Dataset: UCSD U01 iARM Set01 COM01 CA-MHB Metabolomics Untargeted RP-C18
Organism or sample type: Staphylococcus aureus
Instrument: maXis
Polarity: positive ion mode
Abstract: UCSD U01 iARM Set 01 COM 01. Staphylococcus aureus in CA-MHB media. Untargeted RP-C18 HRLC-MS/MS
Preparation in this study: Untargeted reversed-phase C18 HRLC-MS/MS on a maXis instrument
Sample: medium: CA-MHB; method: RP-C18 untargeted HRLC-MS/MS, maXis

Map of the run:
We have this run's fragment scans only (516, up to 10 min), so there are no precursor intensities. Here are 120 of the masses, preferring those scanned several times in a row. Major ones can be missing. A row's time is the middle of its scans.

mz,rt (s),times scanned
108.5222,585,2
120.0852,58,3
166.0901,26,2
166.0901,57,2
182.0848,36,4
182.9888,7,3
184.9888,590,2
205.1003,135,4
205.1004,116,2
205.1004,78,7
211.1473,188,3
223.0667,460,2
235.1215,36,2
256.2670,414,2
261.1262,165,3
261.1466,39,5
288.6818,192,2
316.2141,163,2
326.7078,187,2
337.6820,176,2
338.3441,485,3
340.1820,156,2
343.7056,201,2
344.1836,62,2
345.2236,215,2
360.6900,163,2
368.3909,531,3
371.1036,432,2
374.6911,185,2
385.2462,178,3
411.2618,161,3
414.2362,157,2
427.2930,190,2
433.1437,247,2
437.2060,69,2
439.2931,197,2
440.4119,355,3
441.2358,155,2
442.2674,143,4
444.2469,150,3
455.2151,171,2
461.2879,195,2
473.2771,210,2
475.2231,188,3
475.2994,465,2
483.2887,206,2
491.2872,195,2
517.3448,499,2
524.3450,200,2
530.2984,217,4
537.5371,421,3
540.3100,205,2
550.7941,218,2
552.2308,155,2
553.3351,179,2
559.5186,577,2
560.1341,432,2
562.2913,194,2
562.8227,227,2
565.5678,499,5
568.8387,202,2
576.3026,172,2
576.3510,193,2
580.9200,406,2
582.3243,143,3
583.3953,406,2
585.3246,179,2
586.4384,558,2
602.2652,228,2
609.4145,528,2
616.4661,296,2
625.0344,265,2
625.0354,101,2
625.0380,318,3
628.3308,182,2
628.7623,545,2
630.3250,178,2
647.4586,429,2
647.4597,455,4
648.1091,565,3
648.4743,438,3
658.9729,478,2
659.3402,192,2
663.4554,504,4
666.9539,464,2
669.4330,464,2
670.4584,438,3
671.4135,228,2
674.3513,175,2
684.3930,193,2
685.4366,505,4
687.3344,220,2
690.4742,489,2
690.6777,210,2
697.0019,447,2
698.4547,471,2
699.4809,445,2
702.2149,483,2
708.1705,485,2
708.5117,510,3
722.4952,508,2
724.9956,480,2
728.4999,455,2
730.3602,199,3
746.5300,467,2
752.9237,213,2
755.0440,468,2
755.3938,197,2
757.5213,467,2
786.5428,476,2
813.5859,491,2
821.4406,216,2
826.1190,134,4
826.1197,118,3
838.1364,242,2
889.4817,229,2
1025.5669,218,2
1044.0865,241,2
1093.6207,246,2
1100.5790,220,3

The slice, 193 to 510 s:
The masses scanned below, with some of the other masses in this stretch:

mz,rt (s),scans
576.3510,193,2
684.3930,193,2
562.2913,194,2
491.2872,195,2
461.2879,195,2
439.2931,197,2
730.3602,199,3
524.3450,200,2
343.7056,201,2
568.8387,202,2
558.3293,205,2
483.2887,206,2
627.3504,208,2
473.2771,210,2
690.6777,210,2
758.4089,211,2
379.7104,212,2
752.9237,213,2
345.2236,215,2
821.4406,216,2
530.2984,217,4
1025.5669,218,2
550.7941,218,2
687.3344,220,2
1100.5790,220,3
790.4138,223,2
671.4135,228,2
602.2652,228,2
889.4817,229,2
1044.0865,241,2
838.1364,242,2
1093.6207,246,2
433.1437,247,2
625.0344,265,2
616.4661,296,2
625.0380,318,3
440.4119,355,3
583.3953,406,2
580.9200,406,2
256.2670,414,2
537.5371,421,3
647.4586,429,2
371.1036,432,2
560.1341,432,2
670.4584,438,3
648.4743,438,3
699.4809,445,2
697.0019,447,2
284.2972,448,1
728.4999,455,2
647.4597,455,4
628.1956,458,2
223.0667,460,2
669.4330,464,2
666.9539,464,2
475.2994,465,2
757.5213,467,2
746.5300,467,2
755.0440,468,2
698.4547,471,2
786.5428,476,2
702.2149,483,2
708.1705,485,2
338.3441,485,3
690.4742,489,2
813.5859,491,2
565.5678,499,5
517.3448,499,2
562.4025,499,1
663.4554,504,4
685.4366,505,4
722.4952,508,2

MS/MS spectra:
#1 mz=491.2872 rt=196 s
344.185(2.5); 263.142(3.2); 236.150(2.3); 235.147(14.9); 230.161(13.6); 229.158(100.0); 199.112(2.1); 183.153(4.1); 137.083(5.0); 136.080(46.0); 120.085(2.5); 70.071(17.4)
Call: Tentative composition C25H39N4O6+. This scan alone may not settle the call. (p = 0.76).
Peak assignments: m/z 235.147 C18H19+

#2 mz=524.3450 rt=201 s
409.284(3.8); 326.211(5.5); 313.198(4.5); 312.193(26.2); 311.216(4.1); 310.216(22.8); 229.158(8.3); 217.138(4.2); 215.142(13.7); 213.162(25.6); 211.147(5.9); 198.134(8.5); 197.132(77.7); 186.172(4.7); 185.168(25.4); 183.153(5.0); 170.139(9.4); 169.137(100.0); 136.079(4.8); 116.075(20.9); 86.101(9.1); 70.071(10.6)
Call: C26H46N5O6+; most likely C26H45N5O6 as [M+H]+. No structure assigned. (p = 0.99). Class: Polypeptides.
Peak assignments: m/z 312.193 C15H26N3O4+ | m/z 229.158 C16H21O+ | m/z 213.162 C16H21+ | m/z 211.147 C16H19+ | m/z 197.132 C15H17+
Possible structures for C26H45N5O6 [M+H]+ (probability): CC(C)CC(NC(=O)C(N)C(C)C)C(=O)N1CCCC1C(=O)NC(C(=O)N1CCCC1C(=O)O)C(C)C: 45% | CCC(C)C(NC(=O)C(N)C(C)C)C(=O)N1CCCC1C(=O)NC(C(=O)N1CCCC1C(=O)O)C(C)C (in silico): 5% | other: 50%

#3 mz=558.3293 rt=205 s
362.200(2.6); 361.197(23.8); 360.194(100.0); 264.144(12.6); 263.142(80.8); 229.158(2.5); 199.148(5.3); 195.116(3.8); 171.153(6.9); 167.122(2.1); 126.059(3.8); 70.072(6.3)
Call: [M+H]+ of C29H43N5O6; probably CC(C)C(N)C(=O)NC(C(=O)N1CCCC1C(=O)N1CCCC1C(=O)NC(Cc1ccccc1)C(=O)O)C(C)C or a near isomer. (p = 0.78). Class: Polypeptides.
Peak assignments: m/z 360.194 C19H26N3O4+ | m/z 199.148 C15H19+

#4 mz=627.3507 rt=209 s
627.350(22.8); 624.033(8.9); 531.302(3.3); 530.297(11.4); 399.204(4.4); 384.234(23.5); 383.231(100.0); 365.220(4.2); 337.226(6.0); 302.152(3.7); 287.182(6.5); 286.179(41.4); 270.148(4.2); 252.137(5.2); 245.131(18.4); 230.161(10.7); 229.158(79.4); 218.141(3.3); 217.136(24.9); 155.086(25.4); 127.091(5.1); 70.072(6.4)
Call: [M+H]+ of C32H46N6O7; probably Isoleucine, L-prolyl-phenylalanyl-prolylglycyl-prolyl-, CCC(C)C(NC(=O)C1CCCN1C(=O)CNC(=O)C1CCCN1C(=O)C(Cc1ccccc1)NC(=O)C1CCCN1)C(=O)O or a near isomer. (p = 0.71). Class: Polypeptides.
Peak assignments: m/z 627.350 C32H47N6O7+ precursor | m/z 530.297 C27H40N5O6+ | m/z 399.204 C21H27N4O4+ | m/z 270.148 C17H20NO2+ | m/z 245.131 C19H17+ | m/z 155.086 C12H11+

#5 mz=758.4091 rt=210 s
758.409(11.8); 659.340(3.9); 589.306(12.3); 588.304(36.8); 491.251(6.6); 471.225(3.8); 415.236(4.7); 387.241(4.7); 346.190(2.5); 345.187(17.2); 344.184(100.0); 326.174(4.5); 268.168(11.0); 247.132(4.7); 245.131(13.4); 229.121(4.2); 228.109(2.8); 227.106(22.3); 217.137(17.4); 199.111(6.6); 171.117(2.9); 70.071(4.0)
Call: C37H56N7O10+; most likely C37H55N7O10 as [M+H]+. No structure assigned. (p = 0.88). Class: Carboxylic acids and derivatives.
Peak assignments: m/z 758.409 C37H56N7O10+ precursor | m/z 245.131 C14H17N2O2+
Possible structures for C37H55N7O10 [M+H]+ (probability): CC(NC(=O)C(N)C(C)C)C(=O)N1CCCC1C(=O)NC(Cc1ccccc1)C(=O)N1CCCC1C(=O)NC(CCC(=O)O)C(=O)NC(C(=O)O)C(C)C (in silico): 22% | other: 78%

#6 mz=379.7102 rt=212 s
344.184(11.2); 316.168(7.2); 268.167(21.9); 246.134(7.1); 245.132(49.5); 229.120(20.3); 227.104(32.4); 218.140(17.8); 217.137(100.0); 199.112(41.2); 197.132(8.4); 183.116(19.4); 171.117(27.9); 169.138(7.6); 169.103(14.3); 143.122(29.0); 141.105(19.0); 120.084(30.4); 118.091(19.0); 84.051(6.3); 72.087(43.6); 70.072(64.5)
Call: Not annotated.

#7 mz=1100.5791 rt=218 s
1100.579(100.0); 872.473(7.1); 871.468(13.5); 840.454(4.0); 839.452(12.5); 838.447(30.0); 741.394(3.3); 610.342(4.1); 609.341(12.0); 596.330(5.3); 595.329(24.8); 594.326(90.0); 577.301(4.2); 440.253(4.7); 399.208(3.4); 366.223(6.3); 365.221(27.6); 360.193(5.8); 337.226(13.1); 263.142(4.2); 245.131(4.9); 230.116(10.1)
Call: The ion is C55H78N11O13+. (p = 0.98). Class: Carboxylic acids and derivatives.
Peak assignments: m/z 1100.579 C55H78N11O13+ precursor | m/z 263.142 C19H19O+

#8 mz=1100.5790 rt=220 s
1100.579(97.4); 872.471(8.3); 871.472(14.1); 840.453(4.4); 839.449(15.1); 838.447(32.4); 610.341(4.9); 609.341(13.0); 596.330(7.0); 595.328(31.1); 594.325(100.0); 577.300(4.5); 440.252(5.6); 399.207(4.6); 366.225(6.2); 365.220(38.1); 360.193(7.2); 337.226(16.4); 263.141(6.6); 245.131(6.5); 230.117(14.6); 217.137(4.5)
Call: The ion is C55H78N11O13+. (p = 0.98). Class: Carboxylic acids and derivatives.
Peak assignments: m/z 1100.579 C55H78N11O13+ precursor | m/z 263.141 C14H19N2O3+

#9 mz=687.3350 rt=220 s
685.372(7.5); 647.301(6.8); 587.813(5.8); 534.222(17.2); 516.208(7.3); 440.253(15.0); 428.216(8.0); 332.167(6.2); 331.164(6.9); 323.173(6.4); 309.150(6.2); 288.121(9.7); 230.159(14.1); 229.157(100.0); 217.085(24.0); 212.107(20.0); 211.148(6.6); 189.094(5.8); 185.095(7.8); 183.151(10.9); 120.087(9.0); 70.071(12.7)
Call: Not annotated.

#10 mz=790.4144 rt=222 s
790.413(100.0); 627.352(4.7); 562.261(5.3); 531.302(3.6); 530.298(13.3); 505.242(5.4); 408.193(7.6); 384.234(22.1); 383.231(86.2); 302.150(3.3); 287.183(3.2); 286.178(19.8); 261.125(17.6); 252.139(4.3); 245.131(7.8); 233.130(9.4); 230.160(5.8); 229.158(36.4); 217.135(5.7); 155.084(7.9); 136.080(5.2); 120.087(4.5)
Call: [M+H]+ of C41H55N7O9; probably CCC(C)C(NC(=O)C1CCCN1C(=O)CNC(=O)C1CCCN1C(=O)C(Cc1ccccc1)NC(=O)C1CCCN1C(=O)C(N)Cc1ccc(O)cc1)C(=O)O or a near isomer. (p = 0.71).
Peak assignments: m/z 790.413 C41H56N7O9+ precursor | m/z 562.261 C25H36N7O8+ | m/z 261.125 C14H17N2O3+ | m/z 252.139 C17H18NO+ | m/z 245.131 C14H17N2O2+ | m/z 233.130 C13H17N2O2+ | m/z 229.158 C16H21O+ | m/z 217.135 C13H17N2O+

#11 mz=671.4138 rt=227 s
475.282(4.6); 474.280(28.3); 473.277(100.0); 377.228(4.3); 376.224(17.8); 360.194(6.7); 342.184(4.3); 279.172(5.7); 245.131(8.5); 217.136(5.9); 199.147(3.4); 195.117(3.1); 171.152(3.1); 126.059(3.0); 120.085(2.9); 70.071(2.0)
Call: Tentatively CC(C)CC(NC(=O)C(Cc1ccccc1)NC(=O)C1CCCN1C(=O)C1CCCN1C(=O)C(NC(=O)C(N)C(C)C)C(C)C)C(=O)O or a related isomer (C35H54N6O7, [M+H]+). (p = 0.58). Class: Polypeptides.
Peak assignments: m/z 473.277 C25H37N4O5+ | m/z 376.224 C20H30N3O4+ | m/z 245.131 C19H17+

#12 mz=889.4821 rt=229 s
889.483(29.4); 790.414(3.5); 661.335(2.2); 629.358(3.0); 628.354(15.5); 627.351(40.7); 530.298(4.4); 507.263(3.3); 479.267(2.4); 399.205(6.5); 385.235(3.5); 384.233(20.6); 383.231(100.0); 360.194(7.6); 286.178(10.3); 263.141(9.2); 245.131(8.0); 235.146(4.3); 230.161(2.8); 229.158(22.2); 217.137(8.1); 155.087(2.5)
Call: Tentatively CCC(C)C(NC(=O)C1CCCN1C(=O)CNC(=O)C1CCCN1C(=O)C(Cc1ccccc1)NC(=O)C1CCCN1C(=O)C(Cc1ccc(O)cc1)NC(=O)C(N)C(C)C)C(=O)O or a related isomer (C46H64N8O10, [M+H]+). (p = 0.51). Class: Carboxylic acids and derivatives.
Peak assignments: m/z 889.483 C46H65N8O10+ precursor | m/z 235.146 C18H19+ | m/z 229.158 C16H21O+
Possible structures for C46H64N8O10 [M+H]+ (probability): CCC(C)C(NC(=O)C1CCCN1C(=O)CNC(=O)C1CCCN1C(=O)C(Cc1ccccc1)NC(=O)C1CCCN1C(=O)C(Cc1ccc(O)cc1)NC(=O)C(N)C(C)C)C(=O)O: 38% | other: 62%

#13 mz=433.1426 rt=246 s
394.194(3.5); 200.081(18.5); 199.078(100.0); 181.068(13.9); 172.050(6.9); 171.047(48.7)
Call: Likely CCOc1ccc2ccccc2c1C(=O)NC(C(=O)O)C1NC(C(=O)O)C(C)(C)S1 (C21H24N2O6S, [M+H]+). (p = 0.70).
Peak assignments: m/z 199.078 C10H15O2S+ | m/z 181.068 C10H13OS+ | m/z 171.047 C8H11O2S+
Possible structures for C21H24N2O6S [M+H]+ (probability): CCOc1ccc2ccccc2c1C(=O)NC(C(=O)O)C1NC(C(=O)O)C(C)(C)S1: 70% | other: 30%

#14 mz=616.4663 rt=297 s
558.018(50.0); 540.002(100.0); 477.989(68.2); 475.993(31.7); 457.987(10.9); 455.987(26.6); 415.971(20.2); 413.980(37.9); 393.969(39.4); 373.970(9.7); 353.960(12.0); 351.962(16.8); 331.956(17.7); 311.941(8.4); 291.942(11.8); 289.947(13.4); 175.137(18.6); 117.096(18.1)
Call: Tentative composition C30H66NO11+. This scan alone may not settle the call. Much of the strong signal is not assigned to this ion.

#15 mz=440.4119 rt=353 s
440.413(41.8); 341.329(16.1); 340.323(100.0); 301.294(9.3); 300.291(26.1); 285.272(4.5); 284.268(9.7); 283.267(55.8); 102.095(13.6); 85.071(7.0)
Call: C27H54NO3+; most likely C27H53NO3 as [M+H]+. No structure assigned. (p = 0.90). Class: Fatty Acyls. This scan alone may not settle the call.
Peak assignments: m/z 440.413 C27H54NO3+ precursor | m/z 340.323 C21H42NO2+ | m/z 300.291 C18H38NO2+
Possible structures for C27H53NO3 [M+H]+ (probability): CCCCCCCCCCCCCCCC(=O)OCCN1C(C)(C)CC(O)CC1(C)C (in silico): 19% | other: 81%

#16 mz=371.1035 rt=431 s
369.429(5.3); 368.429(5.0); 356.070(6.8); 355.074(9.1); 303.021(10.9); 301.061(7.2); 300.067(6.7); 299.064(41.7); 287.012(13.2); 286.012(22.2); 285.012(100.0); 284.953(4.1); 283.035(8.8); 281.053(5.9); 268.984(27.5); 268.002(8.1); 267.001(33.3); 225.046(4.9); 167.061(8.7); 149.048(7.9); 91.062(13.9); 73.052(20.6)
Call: Likely siloxane background ion. (p = 0.95)

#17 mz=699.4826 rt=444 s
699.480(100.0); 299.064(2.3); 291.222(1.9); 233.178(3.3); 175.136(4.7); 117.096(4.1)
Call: Likely siloxane background ion. This scan alone may not settle the call. (p = 0.91)

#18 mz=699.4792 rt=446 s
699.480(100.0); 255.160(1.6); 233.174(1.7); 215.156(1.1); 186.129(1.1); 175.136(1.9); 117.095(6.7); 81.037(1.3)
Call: Likely siloxane background ion. This scan alone may not settle the call. (p = 0.79)

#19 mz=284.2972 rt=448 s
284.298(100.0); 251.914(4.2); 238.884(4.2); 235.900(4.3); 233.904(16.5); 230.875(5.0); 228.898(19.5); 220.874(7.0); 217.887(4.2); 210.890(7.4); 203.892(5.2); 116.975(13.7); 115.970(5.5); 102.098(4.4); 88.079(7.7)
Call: Likely inorganic or metal-containing ion. This scan alone may not settle the call. (p = 0.77)

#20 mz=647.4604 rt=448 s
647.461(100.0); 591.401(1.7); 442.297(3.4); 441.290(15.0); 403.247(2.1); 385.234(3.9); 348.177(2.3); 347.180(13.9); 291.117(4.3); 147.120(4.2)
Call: Tentatively Irgafos 168, CC(C)(C)c1ccc(OP(Oc2ccc(C(C)(C)C)cc2C(C)(C)C)Oc2ccc(C(C)(C)C)cc2C(C)(C)C)c(C(C)(C)C)c1 (C42H63O3P, [M+H]+). (p = 0.60). Class: Benzene and substituted derivatives.
Peak assignments: m/z 647.461 C42H64O3P+ precursor | m/z 591.401 C38H56O3P+
Possible structures for C42H63O3P [M+H]+ (probability): Irgafos 168, CC(C)(C)c1ccc(OP(Oc2ccc(C(C)(C)C)cc2C(C)(C)C)Oc2ccc(C(C)(C)C)cc2C(C)(C)C)c(C(C)(C)C)c1: 60% | tris(3,5-ditert-butylphenyl) phosphite, CC(C)(C)c1cc(OP(Oc2cc(C(C)(C)C)cc(C(C)(C)C)c2)Oc2cc(C(C)(C)C)cc(C(C)(C)C)c2)cc(C(C)(C)C)c1: 4% | other: 36%

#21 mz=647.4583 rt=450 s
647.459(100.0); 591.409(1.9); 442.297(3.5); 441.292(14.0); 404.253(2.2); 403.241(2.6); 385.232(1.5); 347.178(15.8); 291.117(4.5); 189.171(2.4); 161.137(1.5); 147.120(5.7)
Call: Tentatively Irgafos 168, CC(C)(C)c1ccc(OP(Oc2ccc(C(C)(C)C)cc2C(C)(C)C)Oc2ccc(C(C)(C)C)cc2C(C)(C)C)c(C(C)(C)C)c1 (C42H63O3P, [M+H]+). (p = 0.59). Class: Benzene and substituted derivatives.
Peak assignments: m/z 647.459 C42H64O3P+ precursor | m/z 403.241 C24H36O3P+ | m/z 291.117 C23H15+
Possible structures for C42H63O3P [M+H]+ (probability): Irgafos 168, CC(C)(C)c1ccc(OP(Oc2ccc(C(C)(C)C)cc2C(C)(C)C)Oc2ccc(C(C)(C)C)cc2C(C)(C)C)c(C(C)(C)C)c1: 59% | tris(3,5-ditert-butylphenyl) phosphite, CC(C)(C)c1cc(OP(Oc2cc(C(C)(C)C)cc(C(C)(C)C)c2)Oc2cc(C(C)(C)C)cc(C(C)(C)C)c2)cc(C(C)(C)C)c1: 4% | other: 37%

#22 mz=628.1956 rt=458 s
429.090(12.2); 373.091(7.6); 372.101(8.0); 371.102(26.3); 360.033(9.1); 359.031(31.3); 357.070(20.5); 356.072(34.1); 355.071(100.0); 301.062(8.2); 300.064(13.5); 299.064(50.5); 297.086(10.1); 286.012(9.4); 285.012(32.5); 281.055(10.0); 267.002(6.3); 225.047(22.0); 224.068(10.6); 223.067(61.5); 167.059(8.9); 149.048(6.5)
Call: Likely siloxane background ion. (p = 0.95)

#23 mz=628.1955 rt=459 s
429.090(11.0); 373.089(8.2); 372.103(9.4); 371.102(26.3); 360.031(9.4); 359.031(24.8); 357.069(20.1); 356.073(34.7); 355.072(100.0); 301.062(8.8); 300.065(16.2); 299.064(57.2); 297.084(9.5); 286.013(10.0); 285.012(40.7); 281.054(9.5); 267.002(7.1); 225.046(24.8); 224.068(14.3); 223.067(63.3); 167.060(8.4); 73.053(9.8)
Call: Likely siloxane background ion. (p = 0.95)

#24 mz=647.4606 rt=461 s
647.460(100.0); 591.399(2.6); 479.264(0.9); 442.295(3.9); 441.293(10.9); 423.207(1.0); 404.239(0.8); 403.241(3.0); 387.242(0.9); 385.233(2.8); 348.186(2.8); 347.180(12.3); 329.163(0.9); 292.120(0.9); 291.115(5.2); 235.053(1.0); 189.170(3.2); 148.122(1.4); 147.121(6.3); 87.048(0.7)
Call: Tentatively Irgafos 168, CC(C)(C)c1ccc(OP(Oc2ccc(C(C)(C)C)cc2C(C)(C)C)Oc2ccc(C(C)(C)C)cc2C(C)(C)C)c(C(C)(C)C)c1 (C42H63O3P, [M+H]+). (p = 0.59). Class: Benzene and substituted derivatives.
Peak assignments: m/z 647.460 C42H64O3P+ precursor | m/z 591.399 C38H56O3P+ | m/z 423.207 C26H32O3P+ | m/z 403.241 C24H36O3P+
Possible structures for C42H63O3P [M+H]+ (probability): Irgafos 168, CC(C)(C)c1ccc(OP(Oc2ccc(C(C)(C)C)cc2C(C)(C)C)Oc2ccc(C(C)(C)C)cc2C(C)(C)C)c(C(C)(C)C)c1: 59% | tris(3,5-ditert-butylphenyl) phosphite, CC(C)(C)c1cc(OP(Oc2cc(C(C)(C)C)cc(C(C)(C)C)c2)Oc2cc(C(C)(C)C)cc(C(C)(C)C)c2)cc(C(C)(C)C)c1: 4% | other: 37%

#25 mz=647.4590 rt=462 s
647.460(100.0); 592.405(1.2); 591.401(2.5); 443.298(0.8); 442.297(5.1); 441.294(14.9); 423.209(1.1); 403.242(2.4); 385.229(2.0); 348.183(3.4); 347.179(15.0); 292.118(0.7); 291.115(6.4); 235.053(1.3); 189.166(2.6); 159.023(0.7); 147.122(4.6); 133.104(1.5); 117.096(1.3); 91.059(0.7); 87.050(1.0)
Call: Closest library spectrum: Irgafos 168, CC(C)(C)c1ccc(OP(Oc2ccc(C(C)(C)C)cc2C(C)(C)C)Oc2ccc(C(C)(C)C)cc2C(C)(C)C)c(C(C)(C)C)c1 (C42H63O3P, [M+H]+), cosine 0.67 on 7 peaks; too weak to name it.

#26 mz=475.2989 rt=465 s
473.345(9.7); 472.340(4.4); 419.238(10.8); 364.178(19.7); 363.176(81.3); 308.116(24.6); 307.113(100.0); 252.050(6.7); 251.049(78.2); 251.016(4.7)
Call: C28H44O4P+; most likely C28H43O4P as [M+H]+. No structure assigned. Much of the strong signal is not assigned to this ion.

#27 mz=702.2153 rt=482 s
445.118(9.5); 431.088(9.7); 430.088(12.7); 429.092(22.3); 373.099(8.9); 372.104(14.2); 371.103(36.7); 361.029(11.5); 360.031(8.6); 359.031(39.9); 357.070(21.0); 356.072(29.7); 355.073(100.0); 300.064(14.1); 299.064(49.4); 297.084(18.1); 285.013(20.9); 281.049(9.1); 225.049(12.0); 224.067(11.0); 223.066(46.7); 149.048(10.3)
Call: Likely siloxane background ion. (p = 0.95)

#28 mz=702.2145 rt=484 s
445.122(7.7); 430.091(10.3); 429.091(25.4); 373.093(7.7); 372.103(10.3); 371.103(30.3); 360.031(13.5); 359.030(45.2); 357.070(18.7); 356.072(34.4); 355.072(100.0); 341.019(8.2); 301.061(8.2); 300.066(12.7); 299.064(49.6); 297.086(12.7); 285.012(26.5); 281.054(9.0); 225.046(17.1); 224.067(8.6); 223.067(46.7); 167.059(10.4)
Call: Likely siloxane background ion. (p = 0.95)

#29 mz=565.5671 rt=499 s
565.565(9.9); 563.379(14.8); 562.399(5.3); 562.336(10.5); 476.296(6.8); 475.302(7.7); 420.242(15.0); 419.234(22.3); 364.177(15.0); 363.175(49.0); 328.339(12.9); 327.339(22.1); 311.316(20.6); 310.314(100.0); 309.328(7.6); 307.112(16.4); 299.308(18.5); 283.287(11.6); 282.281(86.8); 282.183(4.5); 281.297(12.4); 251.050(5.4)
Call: Tentative composition C36H73N2O2+. This scan alone may not settle the call.

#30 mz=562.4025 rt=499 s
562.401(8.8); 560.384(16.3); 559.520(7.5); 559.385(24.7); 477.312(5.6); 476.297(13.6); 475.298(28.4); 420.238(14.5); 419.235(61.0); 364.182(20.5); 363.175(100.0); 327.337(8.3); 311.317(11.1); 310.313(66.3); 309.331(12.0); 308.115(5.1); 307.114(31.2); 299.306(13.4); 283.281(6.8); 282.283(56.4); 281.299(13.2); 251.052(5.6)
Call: Tentative composition C33H57NO4P+. (p = 0.70).
Peak assignments: m/z 562.401 C33H57NO4P+ precursor | m/z 477.312 C28H46O4P+ | m/z 475.298 C28H44O4P+ | m/z 419.235 C24H36O4P+ | m/z 363.175 C20H28O4P+ | m/z 310.313 C20H40NO+

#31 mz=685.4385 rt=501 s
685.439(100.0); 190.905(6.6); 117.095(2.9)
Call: The ion is C42H63NaO4P+. This ion alone may not settle the call.

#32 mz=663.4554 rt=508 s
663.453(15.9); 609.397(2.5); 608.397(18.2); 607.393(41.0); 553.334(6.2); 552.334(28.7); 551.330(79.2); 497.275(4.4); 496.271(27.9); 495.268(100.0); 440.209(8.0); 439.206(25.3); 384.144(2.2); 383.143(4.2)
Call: [M+H]+, C42H63O4P, CC(C)(C)c1ccc(OP(=O)(Oc2ccc(C(C)(C)C)cc2C(C)(C)C)Oc2ccc(C(C)(C)C)cc2C(C)(C)C)c(C(C)(C)C)c1, Tris(2,4-di-tert-butylphenyl)phosphate [level 2]. Belongs to Organic acids and derivatives > Organic phosphoric acids and derivatives.
Peak assignments: m/z 607.393 C38H56O4P+ | m/z 551.330 C34H48O4P+ | m/z 495.268 C30H40O4P+ | m/z 439.206 C26H32O4P+ | m/z 383.143 C22H24O4P+

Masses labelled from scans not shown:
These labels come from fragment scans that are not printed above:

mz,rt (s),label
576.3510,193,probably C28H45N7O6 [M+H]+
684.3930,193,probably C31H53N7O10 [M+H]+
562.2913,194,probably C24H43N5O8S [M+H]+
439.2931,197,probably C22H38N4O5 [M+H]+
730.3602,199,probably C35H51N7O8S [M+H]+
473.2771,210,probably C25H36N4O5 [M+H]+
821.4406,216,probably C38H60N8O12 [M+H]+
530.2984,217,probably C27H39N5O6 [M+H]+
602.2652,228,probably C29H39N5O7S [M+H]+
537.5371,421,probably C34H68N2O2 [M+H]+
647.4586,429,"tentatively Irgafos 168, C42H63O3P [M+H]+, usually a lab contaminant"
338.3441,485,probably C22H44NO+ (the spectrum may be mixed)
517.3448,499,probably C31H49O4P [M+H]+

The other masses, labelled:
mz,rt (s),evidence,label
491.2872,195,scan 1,tentatively C25H39N4O6+
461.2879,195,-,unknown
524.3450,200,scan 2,probably C26H45N5O6 [M+H]+
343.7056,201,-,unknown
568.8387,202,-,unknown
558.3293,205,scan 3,"likely CC(C)C(N)C(=O)NC(C(=O)N1CCCC1C(=O)N1CCCC1C(=O)NC(Cc1ccccc1)C(=O)O)C(C)C or an isomer, C29H43N5O6 [M+H]+"
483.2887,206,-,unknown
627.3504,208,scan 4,"likely Isoleucine, L-prolyl-phenylalanyl-prolylglycyl-prolyl- or an isomer, C32H46N6O7 [M+H]+"
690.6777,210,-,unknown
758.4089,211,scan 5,probably C37H55N7O10 [M+H]+
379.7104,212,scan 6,unknown
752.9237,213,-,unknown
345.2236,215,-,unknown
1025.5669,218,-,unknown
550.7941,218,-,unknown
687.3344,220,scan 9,unknown
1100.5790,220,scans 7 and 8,C55H78N11O13+
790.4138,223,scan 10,"likely CCC(C)C(NC(=O)C1CCCN1C(=O)CNC(=O)C1CCCN1C(=O)C(Cc1ccccc1)NC(=O)C1CCCN1C(=O)C(N)Cc1ccc(O)cc1)C(=O)O or an isomer, C41H55N7O9 [M+H]+"
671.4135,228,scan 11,"tentatively CC(C)CC(NC(=O)C(Cc1ccccc1)NC(=O)C1CCCN1C(=O)C1CCCN1C(=O)C(NC(=O)C(N)C(C)C)C(C)C)C(=O)O or an isomer, C35H54N6O7 [M+H]+"
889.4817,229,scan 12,"tentatively CCC(C)C(NC(=O)C1CCCN1C(=O)CNC(=O)C1CCCN1C(=O)C(Cc1ccccc1)NC(=O)C1CCCN1C(=O)C(Cc1ccc(O)cc1)NC(=O)C(N)C(C)C)C(=O)O or an isomer, C46H64N8O10 [M+H]+"
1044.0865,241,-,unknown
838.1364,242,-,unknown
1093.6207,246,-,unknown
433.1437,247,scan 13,"likely CCOc1ccc2ccccc2c1C(=O)NC(C(=O)O)C1NC(C(=O)O)C(C)(C)S1, C21H24N2O6S [M+H]+"
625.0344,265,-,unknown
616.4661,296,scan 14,tentatively C30H66NO11+ (the spectrum may be mixed)
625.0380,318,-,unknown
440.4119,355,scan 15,probably C27H53NO3 [M+H]+
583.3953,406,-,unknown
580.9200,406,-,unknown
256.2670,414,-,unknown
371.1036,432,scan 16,probably a siloxane background ion
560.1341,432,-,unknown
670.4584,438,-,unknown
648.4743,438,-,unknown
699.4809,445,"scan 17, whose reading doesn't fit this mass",unknown
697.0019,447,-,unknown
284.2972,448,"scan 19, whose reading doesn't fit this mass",unknown
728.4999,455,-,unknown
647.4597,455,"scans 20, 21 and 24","tentatively Irgafos 168, C42H63O3P [M+H]+, usually a lab contaminant"
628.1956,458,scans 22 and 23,probably a siloxane background ion
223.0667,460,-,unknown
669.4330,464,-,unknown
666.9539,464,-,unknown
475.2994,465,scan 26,probably C28H43O4P [M+H]+ (the spectrum may be mixed)
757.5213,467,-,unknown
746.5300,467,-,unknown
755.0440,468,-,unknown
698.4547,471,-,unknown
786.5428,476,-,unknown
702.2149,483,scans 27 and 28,probably a siloxane background ion
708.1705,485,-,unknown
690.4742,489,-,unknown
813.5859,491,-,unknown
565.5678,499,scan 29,tentatively C36H73N2O2+
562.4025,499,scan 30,tentatively C33H57NO4P+
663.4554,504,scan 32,"putatively Tris(2,4-di-tert-butylphenyl)phosphate, C42H63O4P [M+H]+, usually a lab contaminant"
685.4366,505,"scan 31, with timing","probably [M+Na]+ of the molecule that gives 663.4554 (putatively Tris(2,4-di-tert-butylphenyl)phosphate), usually a lab contaminant"
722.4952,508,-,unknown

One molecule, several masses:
- At 504 s, 2 masses probably come from one molecule, putatively Tris(2,4-di-tert-butylphenyl)phosphate (C42H63O4P), usually a lab contaminant: 663.4554 [M+H]+ and 685.4366 [M+Na]+.